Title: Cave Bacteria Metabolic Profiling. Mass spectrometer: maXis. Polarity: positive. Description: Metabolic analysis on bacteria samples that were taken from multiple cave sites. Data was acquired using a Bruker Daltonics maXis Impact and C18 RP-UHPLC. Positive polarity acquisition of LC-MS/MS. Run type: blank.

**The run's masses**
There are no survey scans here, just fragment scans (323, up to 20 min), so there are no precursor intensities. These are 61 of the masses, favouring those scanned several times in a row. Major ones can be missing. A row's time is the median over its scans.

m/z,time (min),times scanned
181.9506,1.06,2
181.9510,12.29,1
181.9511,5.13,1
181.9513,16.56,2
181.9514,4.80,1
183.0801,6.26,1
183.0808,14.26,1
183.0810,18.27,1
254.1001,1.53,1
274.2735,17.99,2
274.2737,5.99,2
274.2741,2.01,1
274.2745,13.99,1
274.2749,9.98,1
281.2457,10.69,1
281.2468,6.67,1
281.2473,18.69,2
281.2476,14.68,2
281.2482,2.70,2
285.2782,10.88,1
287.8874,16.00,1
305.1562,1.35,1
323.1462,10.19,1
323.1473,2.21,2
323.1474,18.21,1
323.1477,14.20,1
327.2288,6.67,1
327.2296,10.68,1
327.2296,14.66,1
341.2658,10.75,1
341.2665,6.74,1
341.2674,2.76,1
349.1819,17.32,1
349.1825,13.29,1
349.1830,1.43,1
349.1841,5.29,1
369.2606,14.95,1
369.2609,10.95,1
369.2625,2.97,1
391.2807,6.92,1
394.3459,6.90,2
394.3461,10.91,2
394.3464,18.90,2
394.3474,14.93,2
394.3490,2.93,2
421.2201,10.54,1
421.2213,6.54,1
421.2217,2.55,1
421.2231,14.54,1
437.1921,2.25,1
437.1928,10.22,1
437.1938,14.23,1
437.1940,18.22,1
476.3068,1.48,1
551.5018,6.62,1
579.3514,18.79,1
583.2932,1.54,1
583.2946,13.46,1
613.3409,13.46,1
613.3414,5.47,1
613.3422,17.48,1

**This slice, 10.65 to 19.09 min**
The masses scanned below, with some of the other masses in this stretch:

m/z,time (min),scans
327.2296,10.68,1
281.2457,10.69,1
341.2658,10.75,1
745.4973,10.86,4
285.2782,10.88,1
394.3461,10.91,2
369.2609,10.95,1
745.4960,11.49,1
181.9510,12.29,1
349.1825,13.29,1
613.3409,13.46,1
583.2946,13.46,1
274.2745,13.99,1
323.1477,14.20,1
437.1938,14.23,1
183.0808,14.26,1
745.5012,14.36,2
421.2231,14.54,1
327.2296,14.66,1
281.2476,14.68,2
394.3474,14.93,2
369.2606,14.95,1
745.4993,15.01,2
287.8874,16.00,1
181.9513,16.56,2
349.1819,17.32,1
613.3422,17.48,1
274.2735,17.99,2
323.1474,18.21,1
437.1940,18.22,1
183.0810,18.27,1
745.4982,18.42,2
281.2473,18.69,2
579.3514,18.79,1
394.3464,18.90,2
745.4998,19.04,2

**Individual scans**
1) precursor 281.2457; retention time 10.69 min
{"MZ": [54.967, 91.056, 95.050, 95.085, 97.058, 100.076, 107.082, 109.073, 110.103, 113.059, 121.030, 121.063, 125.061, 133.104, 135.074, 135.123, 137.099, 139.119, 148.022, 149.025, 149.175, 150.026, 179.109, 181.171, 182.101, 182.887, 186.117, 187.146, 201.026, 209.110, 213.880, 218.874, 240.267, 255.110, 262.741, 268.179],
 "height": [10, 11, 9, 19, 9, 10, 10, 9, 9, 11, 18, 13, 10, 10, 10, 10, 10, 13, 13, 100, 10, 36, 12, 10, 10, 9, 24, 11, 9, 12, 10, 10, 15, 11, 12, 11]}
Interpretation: Formula: undetermined. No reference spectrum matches.

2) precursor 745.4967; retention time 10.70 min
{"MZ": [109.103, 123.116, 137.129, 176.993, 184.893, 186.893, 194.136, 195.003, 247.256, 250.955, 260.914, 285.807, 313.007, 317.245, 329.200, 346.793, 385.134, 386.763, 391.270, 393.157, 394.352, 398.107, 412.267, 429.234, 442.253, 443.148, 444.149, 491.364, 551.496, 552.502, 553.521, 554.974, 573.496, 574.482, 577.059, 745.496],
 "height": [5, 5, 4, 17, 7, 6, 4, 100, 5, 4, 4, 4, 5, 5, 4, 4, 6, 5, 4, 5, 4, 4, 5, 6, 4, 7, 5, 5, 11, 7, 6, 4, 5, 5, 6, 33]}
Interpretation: Best ion formula, uncertain: C38H75NaO10P+. Estimated probability 0.81. Likely class: Glycerophospholipids.
Peak formulas, by exact mass:
- 176.993 = C3H7NaO5P+
- 195.003 = C3H9NaO6P+
- 250.955 = C4H5NaO9P+
- 429.234 = C20H39NaO6P+
- 553.521 = C35H69O4+
- 573.496 = C34H70O4P+
- 745.496 = C38H75NaO10P+ (precursor)

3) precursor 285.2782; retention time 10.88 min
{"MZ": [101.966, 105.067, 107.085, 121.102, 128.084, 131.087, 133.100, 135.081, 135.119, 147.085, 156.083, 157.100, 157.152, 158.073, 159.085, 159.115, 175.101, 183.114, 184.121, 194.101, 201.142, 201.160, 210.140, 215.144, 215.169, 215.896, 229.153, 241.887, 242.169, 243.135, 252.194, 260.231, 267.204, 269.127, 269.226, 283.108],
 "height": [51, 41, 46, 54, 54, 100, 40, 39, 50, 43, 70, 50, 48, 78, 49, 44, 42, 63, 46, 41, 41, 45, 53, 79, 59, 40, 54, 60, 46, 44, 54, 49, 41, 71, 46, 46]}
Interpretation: Best ion formula, uncertain: C18H37O2+. Much of the strong signal is not assigned to this ion.

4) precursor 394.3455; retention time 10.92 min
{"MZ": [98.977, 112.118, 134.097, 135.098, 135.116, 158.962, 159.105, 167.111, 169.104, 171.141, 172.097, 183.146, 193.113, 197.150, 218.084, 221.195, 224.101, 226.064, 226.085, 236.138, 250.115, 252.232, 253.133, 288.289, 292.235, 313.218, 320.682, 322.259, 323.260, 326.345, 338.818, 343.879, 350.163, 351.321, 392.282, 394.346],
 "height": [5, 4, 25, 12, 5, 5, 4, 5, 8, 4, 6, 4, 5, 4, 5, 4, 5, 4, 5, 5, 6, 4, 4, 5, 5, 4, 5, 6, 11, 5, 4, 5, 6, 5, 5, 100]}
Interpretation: Best ion formula, uncertain: C28H44N+. This spectrum alone may not be enough to confirm it.

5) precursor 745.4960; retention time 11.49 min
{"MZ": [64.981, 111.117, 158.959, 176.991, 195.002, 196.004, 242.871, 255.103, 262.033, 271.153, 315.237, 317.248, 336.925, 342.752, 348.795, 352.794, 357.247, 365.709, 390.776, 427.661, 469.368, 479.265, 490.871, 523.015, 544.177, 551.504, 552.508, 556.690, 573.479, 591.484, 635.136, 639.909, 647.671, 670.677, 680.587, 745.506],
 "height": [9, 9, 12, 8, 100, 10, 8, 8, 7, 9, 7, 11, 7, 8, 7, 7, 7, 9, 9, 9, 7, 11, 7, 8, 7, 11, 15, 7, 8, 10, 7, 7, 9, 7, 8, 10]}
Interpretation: Best ion formula, uncertain: C38H75NaO10P+.
Peak formulas, by exact mass:
- 111.117 = C8H15+
- 176.991 = C3H7NaO5P+
- 195.002 = C3H9NaO6P+
- 255.103 = C16H15O3+
- 357.247 = C23H33O3+
- 469.368 = C24H54O6P+
- 745.506 = C38H75NaO10P+ (precursor)

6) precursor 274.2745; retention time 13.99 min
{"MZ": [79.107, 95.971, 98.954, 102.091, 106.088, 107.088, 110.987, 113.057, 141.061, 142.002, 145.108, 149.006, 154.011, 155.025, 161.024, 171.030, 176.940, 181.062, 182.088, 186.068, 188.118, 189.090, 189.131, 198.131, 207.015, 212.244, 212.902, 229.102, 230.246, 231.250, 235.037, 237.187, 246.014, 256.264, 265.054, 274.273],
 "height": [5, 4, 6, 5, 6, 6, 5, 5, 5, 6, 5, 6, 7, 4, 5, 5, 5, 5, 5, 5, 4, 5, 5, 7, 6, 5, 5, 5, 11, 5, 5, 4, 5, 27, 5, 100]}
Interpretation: Best ion formula, uncertain: C16H36NO2+.

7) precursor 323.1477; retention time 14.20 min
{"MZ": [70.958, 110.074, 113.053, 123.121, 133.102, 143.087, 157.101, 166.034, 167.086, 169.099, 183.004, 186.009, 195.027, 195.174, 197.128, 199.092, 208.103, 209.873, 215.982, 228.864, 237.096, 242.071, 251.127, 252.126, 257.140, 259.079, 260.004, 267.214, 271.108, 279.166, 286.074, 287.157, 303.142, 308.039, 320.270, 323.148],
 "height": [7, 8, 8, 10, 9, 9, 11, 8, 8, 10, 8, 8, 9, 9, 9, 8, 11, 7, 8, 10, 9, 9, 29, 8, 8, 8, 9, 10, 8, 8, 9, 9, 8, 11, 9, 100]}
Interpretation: Losses from the precursor: HF to 303.142, C6H12O6 to 143.087. Formula: undetermined. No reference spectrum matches.

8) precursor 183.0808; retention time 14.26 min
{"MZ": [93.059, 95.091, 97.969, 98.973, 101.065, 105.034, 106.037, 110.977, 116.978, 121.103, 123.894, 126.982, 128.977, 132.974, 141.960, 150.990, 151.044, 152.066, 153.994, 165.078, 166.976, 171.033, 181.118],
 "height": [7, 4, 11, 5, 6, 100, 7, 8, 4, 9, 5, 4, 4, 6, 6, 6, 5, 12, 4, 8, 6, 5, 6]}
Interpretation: C13H11O+; most likely C13H10O as [M+H]+. No structure assigned. Estimated probability 0.73.
Peak formulas, by exact mass:
- 105.034 = C7H5O+ loss of C6H6
Structure candidates for C13H10O [M+H]+, most likely first:
- Benzophenone, O=C(c1ccccc1)c1ccccc1, p=0.44
- Atractylodin, CC=CC#CC#CC=Cc1ccco1, p=0.04
- 2-cyclopenta-2,4-dien-1-ylidene-1-phenylethanone, O=C(C=C1C=CC=C1)c1ccccc1, p=0.04
- not listed, p=0.48

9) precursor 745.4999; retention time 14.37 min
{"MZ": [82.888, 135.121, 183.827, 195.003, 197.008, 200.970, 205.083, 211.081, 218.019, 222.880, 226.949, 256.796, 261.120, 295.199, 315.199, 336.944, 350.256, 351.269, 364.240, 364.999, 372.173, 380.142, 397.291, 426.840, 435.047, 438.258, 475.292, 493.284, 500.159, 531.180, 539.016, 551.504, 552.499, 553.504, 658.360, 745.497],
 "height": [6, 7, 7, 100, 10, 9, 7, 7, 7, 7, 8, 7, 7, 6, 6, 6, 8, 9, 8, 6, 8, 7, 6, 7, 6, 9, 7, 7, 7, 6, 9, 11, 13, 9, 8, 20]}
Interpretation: Best ion formula, uncertain: C38H75NaO10P+.
Peak formulas, by exact mass:
- 195.003 = C3H9NaO6P+
- 211.081 = C7H15O7+
- 261.120 = C10H23NaO4P+
- 315.199 = C20H27O3+
- 745.497 = C38H75NaO10P+ (precursor)

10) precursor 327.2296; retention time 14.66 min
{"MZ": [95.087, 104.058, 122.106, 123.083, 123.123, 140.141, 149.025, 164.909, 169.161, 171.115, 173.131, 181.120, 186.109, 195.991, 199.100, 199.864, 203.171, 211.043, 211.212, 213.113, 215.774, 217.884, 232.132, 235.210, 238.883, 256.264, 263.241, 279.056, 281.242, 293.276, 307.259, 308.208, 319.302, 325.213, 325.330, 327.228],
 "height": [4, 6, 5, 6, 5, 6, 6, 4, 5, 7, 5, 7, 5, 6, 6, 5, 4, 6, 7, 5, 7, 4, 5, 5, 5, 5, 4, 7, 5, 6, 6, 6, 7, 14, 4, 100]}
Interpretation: Ion formula C20H32NaO2+; adduct and structure open. This ion alone may not settle the call.

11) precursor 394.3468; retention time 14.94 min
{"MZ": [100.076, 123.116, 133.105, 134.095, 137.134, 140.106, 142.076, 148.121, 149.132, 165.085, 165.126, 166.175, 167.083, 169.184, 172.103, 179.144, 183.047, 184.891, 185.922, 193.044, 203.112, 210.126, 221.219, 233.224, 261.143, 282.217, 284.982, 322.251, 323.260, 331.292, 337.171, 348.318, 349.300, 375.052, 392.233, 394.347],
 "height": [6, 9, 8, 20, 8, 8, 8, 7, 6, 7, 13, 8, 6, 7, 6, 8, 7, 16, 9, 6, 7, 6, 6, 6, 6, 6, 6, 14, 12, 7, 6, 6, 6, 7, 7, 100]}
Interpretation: Best ion formula, uncertain: C28H44N+. A better scan would help confirm this.

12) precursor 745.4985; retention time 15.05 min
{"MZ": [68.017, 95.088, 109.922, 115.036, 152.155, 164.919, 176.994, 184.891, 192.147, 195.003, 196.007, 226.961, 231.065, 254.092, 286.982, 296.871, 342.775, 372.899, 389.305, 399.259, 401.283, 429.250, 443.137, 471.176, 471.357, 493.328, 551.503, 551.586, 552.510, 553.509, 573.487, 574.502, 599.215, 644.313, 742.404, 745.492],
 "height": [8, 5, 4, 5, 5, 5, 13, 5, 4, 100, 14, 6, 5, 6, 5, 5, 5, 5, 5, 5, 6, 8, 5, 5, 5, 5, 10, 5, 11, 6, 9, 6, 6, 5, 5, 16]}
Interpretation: Best ion formula, uncertain: C38H75NaO10P+.
Peak formulas, by exact mass:
- 115.036 = C3H8NaO3+
- 226.961 = C4H4O9P+
- 745.492 = C38H75NaO10P+ (precursor)

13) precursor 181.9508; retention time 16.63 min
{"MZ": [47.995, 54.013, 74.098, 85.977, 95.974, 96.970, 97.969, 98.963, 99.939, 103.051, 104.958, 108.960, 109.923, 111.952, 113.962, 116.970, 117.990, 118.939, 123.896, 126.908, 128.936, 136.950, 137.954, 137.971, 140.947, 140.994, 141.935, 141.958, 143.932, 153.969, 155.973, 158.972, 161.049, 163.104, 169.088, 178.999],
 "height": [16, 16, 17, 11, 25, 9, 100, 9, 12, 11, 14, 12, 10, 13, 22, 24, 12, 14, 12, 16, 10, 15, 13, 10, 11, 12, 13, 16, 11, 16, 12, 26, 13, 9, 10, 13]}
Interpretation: Formula: undetermined. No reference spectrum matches.

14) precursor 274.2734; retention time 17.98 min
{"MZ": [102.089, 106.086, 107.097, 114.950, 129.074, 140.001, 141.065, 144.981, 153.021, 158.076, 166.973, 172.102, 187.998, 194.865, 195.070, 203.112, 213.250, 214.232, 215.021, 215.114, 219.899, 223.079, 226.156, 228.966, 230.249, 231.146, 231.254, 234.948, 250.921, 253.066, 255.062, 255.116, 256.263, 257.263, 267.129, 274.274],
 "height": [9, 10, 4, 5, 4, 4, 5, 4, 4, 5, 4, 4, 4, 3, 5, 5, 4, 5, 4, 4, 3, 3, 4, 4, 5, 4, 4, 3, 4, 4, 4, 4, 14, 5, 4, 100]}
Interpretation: Best ion formula, uncertain: C16H36NO2+.

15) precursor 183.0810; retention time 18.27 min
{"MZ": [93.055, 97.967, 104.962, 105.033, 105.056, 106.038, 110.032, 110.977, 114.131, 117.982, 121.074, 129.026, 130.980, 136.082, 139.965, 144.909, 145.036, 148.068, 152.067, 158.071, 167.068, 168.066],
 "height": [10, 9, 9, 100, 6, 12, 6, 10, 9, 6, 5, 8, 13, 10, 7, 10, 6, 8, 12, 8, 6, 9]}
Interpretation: Tentatively Benzophenone, O=C(c1ccccc1)c1ccccc1 (C13H10O, [M+H]+). Estimated probability 0.70. Likely class: Benzene and substituted derivatives. A better scan would help confirm this.
Peak formulas, by exact mass:
- 105.033 = C7H5O+ loss of C6H6
Structure candidates for C13H10O [M+H]+, most likely first:
- Benzophenone, O=C(c1ccccc1)c1ccccc1, p=0.70
- 1-phenylhepta-3,5-diyn-1-one, CC#CC#CCC(=O)c1ccccc1, p=0.06
- 2-cyclopenta-2,4-dien-1-ylidene-1-phenylethanone, O=C(C=C1C=CC=C1)c1ccccc1, p=0.04
- C=C1C=CC=C1C(=O)c1ccccc1 (in silico), p=0.03
- not listed, p=0.17

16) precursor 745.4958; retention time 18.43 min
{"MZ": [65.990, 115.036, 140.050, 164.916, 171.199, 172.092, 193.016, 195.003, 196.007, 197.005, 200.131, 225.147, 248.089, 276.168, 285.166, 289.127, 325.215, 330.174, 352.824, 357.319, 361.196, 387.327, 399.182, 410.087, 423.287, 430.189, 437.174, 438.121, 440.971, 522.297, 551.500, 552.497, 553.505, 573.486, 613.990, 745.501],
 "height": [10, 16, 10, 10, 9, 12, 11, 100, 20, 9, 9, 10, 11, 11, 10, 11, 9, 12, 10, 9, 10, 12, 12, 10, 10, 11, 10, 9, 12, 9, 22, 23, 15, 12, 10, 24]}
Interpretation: Best ion formula, uncertain: C38H75NaO10P+. A better scan would help confirm this. Estimated probability 0.72.
Peak formulas, by exact mass:
- 115.036 = C3H8NaO3+
- 195.003 = C3H9NaO6P+
- 357.319 = C25H41O+
- 423.287 = C21H44O6P+
- 745.501 = C38H75NaO10P+ (precursor)

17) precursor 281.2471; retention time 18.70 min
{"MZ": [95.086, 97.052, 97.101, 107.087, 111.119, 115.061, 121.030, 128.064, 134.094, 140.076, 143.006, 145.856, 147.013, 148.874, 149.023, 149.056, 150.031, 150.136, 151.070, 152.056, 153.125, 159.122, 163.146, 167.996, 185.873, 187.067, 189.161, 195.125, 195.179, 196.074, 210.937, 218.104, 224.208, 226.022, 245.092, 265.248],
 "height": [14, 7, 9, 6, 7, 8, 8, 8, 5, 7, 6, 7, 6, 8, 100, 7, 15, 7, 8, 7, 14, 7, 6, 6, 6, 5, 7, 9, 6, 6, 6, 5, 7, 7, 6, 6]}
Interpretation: Low-mass fragments fit 111.119 C8H15+, 107.087 C8H11+, 97.101 C7H13+. Formula: undetermined. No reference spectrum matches.

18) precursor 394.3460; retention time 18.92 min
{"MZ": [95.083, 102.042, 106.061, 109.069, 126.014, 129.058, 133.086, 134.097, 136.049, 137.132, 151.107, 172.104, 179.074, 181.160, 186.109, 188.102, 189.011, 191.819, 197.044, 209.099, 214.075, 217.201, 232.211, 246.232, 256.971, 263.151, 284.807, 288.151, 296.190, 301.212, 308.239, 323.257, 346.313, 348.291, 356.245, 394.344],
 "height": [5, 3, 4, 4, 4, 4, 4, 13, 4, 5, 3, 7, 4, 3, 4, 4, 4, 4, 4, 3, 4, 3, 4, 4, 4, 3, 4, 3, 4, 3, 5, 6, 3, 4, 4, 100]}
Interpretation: Best ion formula, uncertain: C28H44N+. A better scan would help confirm this.

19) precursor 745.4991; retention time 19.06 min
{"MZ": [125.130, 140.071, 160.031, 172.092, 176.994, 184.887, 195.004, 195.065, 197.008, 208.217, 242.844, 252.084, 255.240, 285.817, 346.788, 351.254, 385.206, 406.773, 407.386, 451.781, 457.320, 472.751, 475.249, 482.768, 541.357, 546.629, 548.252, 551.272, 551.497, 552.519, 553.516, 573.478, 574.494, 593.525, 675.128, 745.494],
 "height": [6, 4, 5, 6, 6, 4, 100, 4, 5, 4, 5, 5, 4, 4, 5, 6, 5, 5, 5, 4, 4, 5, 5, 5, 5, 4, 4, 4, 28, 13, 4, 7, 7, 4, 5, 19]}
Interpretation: C38H75NaO10P+; most likely C38H75O10P as [M+Na]+. No structure assigned. Estimated probability 0.81. Likely class: Glycerophospholipids.
Peak formulas, by exact mass:
- 457.320 = C25H45O7+
- 541.357 = C28H55NaO6P+
- 593.525 = C34H74O5P+
- 745.494 = C38H75NaO10P+ (precursor)

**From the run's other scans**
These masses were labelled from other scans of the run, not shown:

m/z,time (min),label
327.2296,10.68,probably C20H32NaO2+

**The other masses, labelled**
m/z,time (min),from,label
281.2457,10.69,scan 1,not assigned
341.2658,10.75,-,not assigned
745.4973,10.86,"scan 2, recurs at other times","tentatively C38H75NaO10P+ (perhaps background, or a peak's tail)"
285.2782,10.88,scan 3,tentatively C18H37O2+ (the spectrum may be mixed)
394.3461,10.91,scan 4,tentatively C28H44N+
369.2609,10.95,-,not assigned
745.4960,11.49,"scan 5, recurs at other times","tentatively C38H75NaO10P+ (perhaps background, or a peak's tail)"
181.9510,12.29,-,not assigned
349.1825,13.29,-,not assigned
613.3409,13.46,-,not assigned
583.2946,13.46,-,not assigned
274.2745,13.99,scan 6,tentatively C16H36NO2+
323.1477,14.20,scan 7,not assigned
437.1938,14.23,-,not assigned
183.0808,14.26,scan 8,probably C13H10O [M+H]+
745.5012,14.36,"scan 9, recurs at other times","tentatively C38H75NaO10P+ (perhaps background, or a peak's tail)"
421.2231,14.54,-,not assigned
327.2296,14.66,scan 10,probably C20H32NaO2+
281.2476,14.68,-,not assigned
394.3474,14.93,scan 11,tentatively C28H44N+
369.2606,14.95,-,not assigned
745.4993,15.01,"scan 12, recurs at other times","tentatively C38H75NaO10P+ (perhaps background, or a peak's tail)"
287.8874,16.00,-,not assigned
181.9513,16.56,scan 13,not assigned
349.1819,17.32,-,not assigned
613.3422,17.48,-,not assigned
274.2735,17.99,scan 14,tentatively C16H36NO2+
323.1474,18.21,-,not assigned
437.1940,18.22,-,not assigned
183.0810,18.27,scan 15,"tentatively Benzophenone, C13H10O [M+H]+, usually a lab contaminant"
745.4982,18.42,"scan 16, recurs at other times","tentatively C38H75NaO10P+ (perhaps background, or a peak's tail)"
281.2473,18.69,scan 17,not assigned
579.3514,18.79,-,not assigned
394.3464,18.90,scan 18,tentatively C28H44N+
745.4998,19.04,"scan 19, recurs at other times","probably C38H75O10P [M+Na]+ (perhaps background, or a peak's tail)"